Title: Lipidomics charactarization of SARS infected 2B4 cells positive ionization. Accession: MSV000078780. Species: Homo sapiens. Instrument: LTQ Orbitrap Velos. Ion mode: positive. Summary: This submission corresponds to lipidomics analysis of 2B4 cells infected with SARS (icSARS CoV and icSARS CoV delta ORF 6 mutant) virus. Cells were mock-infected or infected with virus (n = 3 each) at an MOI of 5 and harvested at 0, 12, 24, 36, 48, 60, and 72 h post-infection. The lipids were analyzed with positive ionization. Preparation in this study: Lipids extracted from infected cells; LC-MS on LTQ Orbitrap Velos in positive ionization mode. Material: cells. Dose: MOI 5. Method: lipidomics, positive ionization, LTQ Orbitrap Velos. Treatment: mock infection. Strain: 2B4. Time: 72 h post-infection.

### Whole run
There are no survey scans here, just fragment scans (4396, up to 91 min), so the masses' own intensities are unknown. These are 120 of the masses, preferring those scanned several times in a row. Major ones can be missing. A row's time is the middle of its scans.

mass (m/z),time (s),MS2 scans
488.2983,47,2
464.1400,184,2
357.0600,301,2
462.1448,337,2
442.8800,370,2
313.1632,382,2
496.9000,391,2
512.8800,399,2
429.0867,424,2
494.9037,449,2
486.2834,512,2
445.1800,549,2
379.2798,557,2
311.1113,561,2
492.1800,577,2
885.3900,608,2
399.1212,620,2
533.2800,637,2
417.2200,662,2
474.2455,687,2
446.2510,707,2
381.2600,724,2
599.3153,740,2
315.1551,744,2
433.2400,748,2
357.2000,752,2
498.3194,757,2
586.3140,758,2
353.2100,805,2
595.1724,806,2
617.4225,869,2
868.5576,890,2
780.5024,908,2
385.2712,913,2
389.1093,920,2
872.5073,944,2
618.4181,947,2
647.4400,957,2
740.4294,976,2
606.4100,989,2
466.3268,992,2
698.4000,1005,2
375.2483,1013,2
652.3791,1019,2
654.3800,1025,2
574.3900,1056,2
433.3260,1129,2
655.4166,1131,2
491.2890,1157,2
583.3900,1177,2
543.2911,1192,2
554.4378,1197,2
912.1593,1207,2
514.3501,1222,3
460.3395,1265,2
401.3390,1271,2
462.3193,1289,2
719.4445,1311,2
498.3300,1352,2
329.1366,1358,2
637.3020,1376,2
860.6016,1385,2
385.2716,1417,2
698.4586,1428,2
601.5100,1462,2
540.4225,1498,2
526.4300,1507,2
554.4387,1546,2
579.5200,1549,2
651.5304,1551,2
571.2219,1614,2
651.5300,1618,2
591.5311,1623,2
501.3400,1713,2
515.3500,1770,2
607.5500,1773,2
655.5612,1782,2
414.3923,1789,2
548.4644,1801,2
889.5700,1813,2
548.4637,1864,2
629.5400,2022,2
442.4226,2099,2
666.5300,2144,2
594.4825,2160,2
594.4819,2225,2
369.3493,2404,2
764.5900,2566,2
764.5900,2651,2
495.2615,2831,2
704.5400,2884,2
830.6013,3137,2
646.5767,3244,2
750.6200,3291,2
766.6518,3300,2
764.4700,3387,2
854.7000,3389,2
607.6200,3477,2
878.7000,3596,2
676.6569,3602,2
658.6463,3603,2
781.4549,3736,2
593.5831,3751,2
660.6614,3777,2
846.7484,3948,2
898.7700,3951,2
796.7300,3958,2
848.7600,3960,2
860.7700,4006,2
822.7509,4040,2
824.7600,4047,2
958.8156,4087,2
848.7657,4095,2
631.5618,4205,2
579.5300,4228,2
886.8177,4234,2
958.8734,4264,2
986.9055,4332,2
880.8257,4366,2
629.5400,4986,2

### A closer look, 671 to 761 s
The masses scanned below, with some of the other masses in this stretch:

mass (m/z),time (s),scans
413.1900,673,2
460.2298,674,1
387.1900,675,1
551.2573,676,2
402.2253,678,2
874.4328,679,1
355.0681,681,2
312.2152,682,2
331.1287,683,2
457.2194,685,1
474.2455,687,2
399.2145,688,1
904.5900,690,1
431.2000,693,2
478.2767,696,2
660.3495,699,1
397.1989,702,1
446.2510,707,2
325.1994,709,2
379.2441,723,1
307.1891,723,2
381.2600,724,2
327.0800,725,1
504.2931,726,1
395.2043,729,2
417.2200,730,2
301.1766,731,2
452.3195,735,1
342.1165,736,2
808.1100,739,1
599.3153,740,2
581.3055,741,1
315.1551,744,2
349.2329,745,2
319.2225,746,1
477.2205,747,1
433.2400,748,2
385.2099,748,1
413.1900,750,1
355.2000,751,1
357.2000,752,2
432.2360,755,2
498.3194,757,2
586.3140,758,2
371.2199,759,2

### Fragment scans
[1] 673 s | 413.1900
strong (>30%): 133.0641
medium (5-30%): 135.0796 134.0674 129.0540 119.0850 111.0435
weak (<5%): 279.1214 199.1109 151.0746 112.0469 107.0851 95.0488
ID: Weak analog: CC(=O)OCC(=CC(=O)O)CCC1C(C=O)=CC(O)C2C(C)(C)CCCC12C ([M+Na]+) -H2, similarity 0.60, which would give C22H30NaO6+. Formula candidates: C19H29N2O8+ 0.70. If C19H29N2O8+: assigned ions: 151.0746 C9H11O2+, 135.0796 C9H11O+, 133.0641 C9H9O+, 129.0540 C6H9O3+, 119.0850 C9H11+, 111.0435 C6H7O2+.

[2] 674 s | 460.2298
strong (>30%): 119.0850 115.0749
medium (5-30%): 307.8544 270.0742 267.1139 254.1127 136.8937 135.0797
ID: Formula candidates: C25H34NO7+ 0.65. If C25H34NO7+: fragment formulas: 270.0742 C15H12NO4+, 135.0797 C9H11O+, 119.0850 C9H11+, 115.0749 C6H11O2+.

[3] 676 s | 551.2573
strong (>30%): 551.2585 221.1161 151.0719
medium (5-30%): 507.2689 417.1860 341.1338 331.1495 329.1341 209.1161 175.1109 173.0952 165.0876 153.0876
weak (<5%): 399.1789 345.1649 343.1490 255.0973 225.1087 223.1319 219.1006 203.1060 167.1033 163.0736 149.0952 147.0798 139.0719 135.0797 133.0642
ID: Best ion formula, uncertain: C30H40NaO8+. A better scan would help confirm this.
Fragment ions: 551.2585 C30H40NaO8+ precursor | 507.2689 C29H40NaO6+ (loss of CO2) | 417.1860 C21H30NaO7+ (loss of C9H10O) | 399.1789 C23H27O6+ (loss of C7H13NaO2) | 345.1649 C18H26NaO5+ | 343.1490 C18H24NaO5+ | 341.1338 C18H22NaO5+ | 331.1495 C17H24NaO5+ | 329.1341 C17H22NaO5+ | 255.0973 C14H16NaO3+ | 225.1087 C10H18NaO4+ | 223.1319 C13H19O3+ | 221.1161 C13H17O3+ | 219.1006 C13H15O3+ | 209.1161 C12H17O3+ | 175.1109 C12H15O+ | 173.0952 C12H13O+ | 167.1033 C8H16NaO2+ | 165.0876 C8H14NaO2+ | 163.0736 C10H11O2+ | 153.0876 C7H14NaO2+ | 151.0719 C7H12NaO2+ | 149.0952 C10H13O+ | 147.0798 C10H11O+ | 139.0719 C6H12NaO2+ | 135.0797 C9H11O+ | 133.0642 C9H9O+

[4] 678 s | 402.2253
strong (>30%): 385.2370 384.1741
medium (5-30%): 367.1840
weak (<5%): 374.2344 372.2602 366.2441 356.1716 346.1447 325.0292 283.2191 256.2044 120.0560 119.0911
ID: Best ion formula, uncertain: C23H32NO5+. A better scan would help confirm this. Some main peaks are unassigned, so the spectrum may be mixed.

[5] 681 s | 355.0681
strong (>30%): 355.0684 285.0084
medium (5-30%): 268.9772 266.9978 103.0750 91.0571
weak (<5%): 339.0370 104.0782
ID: Likely siloxane background ion.

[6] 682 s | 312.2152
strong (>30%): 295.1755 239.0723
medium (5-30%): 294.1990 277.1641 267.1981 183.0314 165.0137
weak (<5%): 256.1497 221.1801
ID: Composition C17H30NO4+; not identified further. A better scan would help confirm this. Some main peaks are unassigned, so the spectrum may be mixed.

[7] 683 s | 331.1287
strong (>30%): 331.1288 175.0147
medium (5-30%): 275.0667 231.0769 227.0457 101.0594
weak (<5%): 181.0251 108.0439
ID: Best ion formula, uncertain: C15H24O6P+.
Chance of each structure for C15H23O6P [M+H]+: CCCCOP(=O)(OCC1(CO)COC1)Oc1ccccc1 (in silico), p=0.15 | none of these, p=0.85
Fragment ions: 331.1288 C15H24O6P+ precursor | 275.0667 C11H16O6P+ (loss of C4H8) | 231.0769 C10H16O4P+ (loss of C5H8O2) | 227.0457 C10H12O4P+ (loss of C5H12O2) | 175.0147 C6H8O4P+ (loss of C9H16O2) | 101.0594 C5H9O2+

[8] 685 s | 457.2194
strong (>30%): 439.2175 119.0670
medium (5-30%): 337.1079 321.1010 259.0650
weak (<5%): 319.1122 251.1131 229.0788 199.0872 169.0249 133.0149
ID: Best ion formula, uncertain: C26H33O7+. Another ion of the same compound would help confirm this. Some main peaks are unassigned, so the spectrum may be mixed.

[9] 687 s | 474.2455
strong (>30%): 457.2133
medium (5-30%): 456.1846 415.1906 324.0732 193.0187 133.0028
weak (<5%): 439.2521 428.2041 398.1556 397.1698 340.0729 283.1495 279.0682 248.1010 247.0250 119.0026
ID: Best ion formula, uncertain: C26H36NO7+. A better scan would help confirm this.

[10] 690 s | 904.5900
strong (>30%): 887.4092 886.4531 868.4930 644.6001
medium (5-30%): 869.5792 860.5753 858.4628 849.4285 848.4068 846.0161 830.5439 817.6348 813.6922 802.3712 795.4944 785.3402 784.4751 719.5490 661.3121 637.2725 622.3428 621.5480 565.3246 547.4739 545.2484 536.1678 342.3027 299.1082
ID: Best ion formula, uncertain: C47H87NO13P+. A better scan would help confirm this.

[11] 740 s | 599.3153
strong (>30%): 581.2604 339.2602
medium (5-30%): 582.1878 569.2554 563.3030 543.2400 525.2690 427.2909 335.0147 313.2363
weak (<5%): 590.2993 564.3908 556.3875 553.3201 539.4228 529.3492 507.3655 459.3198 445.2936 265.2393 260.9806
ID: Composition C27H52O12P+; not identified further. A better scan would help confirm this.

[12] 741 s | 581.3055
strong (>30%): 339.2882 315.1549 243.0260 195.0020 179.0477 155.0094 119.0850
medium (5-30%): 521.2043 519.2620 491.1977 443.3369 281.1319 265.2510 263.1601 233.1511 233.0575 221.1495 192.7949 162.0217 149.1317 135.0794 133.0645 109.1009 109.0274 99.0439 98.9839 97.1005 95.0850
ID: Tentatively the lipid LPI 18:1 (C27H51O12P, [M+H-H2O]+).
Fragment ions: 339.2882 C21H39O3+ | 315.1549 C12H28O7P+ | 281.1319 C22H17+ | 265.2510 C18H33O+ | 243.0260 C6H12O8P+ | 179.0477 C13H7O+ | 155.0094 C3H8O5P+ | 149.1317 C11H17+ | 135.0794 C9H11O+ | 133.0645 C9H9O+ | 119.0850 C9H11+ | 109.1009 C8H13+ | 109.0274 C6H5O2+ | 99.0439 C5H7O2+ | 98.9839 H4O4P+ | 97.1005 C7H13+ | 95.0850 C7H11+

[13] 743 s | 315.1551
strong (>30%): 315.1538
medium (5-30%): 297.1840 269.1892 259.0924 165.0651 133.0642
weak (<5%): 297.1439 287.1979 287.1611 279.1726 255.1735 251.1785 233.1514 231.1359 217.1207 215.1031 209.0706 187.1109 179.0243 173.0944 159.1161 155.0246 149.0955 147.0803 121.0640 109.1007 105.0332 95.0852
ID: Best ion formula, uncertain: C17H24NaO4+. Another ion of the same compound would help confirm this.

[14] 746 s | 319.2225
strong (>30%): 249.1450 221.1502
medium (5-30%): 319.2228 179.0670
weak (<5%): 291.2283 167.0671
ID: Likely formula C18H32O3 ([M+Na]+, ion C18H32NaO3+). A better scan would help confirm this.
Fragment ions: 319.2228 C18H32NaO3+ precursor | 291.2283 C17H32NaO2+ (loss of CO) | 249.1450 C13H22NaO3+ (loss of C5H10) | 221.1502 C12H22NaO2+ (loss of C6H10O) | 179.0670 C8H12NaO3+ (loss of C10H20)

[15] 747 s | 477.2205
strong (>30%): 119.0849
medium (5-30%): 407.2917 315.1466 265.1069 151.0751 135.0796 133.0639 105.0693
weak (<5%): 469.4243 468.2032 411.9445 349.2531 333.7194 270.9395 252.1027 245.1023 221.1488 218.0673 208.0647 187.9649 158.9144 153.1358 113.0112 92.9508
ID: Fragments with one fitting formula: 151.0751 C9H11O2+, 135.0796 C9H11O+, 119.0849 C9H11+, 105.0693 C8H9+.

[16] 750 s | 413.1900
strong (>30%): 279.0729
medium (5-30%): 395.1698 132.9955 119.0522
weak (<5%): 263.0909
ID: Best ion formula, uncertain: C22H30NaO6+. A better scan would help confirm this. Some main peaks are unassigned, so the spectrum may be mixed.

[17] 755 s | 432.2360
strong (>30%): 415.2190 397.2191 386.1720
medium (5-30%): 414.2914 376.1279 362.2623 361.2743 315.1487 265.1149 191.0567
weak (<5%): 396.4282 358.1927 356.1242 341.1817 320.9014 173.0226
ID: Composition C24H34NO6+; not identified further. A better scan would help confirm this. Some main peaks are unassigned, so the spectrum may be mixed.

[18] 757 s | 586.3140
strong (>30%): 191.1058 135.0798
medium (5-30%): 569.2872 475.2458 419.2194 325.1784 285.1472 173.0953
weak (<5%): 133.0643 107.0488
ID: Likely formula C36H40O6 ([M+NH4]+, ion C36H44NO6+). Class: Benzene and substituted derivatives.
Chance of each structure for C36H40O6 [M+NH4]+: CC(C)(c1ccc(O)cc1)c1ccc(OCC(O)COc2ccc(C(C)(C)c3ccc(OCC4CO4)cc3)cc2)cc1, p=0.56 | CC1(C)c2ccc(cc2)OCC(O)COc2ccc(cc2)C(C)(C)c2ccc(cc2)OCC(O)COc2ccc1cc2, p=0.12 | none of these, p=0.32
Fragment ions: 569.2872 C36H41O6+ (loss of NH3) | 475.2458 C30H35O5+ (loss of C6H9NO) | 419.2194 C27H31O4+ (loss of C9H13NO2) | 325.1784 C21H25O3+ | 285.1472 C18H21O3+ | 191.1058 C12H15O2+ | 173.0953 C12H13O+ | 135.0798 C9H11O+

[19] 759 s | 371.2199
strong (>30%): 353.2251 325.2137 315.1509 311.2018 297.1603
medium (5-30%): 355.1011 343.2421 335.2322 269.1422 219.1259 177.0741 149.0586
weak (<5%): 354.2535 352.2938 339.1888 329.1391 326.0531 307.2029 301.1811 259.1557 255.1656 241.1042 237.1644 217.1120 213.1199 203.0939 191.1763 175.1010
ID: Best ion formula, uncertain: C23H31O4+. Some main peaks are unassigned, so the spectrum may be mixed.

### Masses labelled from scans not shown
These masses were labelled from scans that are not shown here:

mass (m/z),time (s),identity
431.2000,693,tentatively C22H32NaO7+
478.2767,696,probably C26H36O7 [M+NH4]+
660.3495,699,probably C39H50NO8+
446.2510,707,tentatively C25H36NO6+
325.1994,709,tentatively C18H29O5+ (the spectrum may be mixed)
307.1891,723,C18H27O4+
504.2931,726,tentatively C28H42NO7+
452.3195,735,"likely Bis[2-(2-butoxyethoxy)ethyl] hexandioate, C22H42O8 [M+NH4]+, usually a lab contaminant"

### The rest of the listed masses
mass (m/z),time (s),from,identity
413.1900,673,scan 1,unknown
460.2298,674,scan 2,unknown
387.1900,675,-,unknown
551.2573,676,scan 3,tentatively C30H40NaO8+
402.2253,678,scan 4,tentatively C23H32NO5+ (the spectrum may be mixed)
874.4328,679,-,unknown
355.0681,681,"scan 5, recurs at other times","probably a siloxane background ion (perhaps background, or a peak's tail)"
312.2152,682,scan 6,probably C17H30NO4+ (the spectrum may be mixed)
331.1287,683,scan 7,tentatively C15H24O6P+
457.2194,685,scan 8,tentatively C26H33O7+ (the spectrum may be mixed)
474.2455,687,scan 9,tentatively C26H36NO7+
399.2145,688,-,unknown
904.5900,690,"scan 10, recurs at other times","tentatively C47H87NO13P+ (perhaps background, or a peak's tail)"
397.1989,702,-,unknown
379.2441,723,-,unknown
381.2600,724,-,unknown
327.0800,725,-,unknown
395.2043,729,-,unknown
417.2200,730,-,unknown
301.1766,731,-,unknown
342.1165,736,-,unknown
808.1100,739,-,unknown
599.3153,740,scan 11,probably C27H52O12P+
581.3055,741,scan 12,"tentatively LPI 18:1, C27H51O12P [M+H-H2O]+"
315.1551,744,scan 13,tentatively C17H24NaO4+
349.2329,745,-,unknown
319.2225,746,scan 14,probably C18H32O3 [M+Na]+
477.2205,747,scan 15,unknown
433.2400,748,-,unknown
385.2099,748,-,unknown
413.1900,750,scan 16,tentatively C22H30NaO6+ (the spectrum may be mixed)
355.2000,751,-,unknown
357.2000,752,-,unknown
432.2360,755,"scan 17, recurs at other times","probably C24H34NO6+ (the spectrum may be mixed) (perhaps background, or a peak's tail)"
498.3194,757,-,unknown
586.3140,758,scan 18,probably C36H40O6 [M+NH4]+
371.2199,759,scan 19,tentatively C23H31O4+ (the spectrum may be mixed)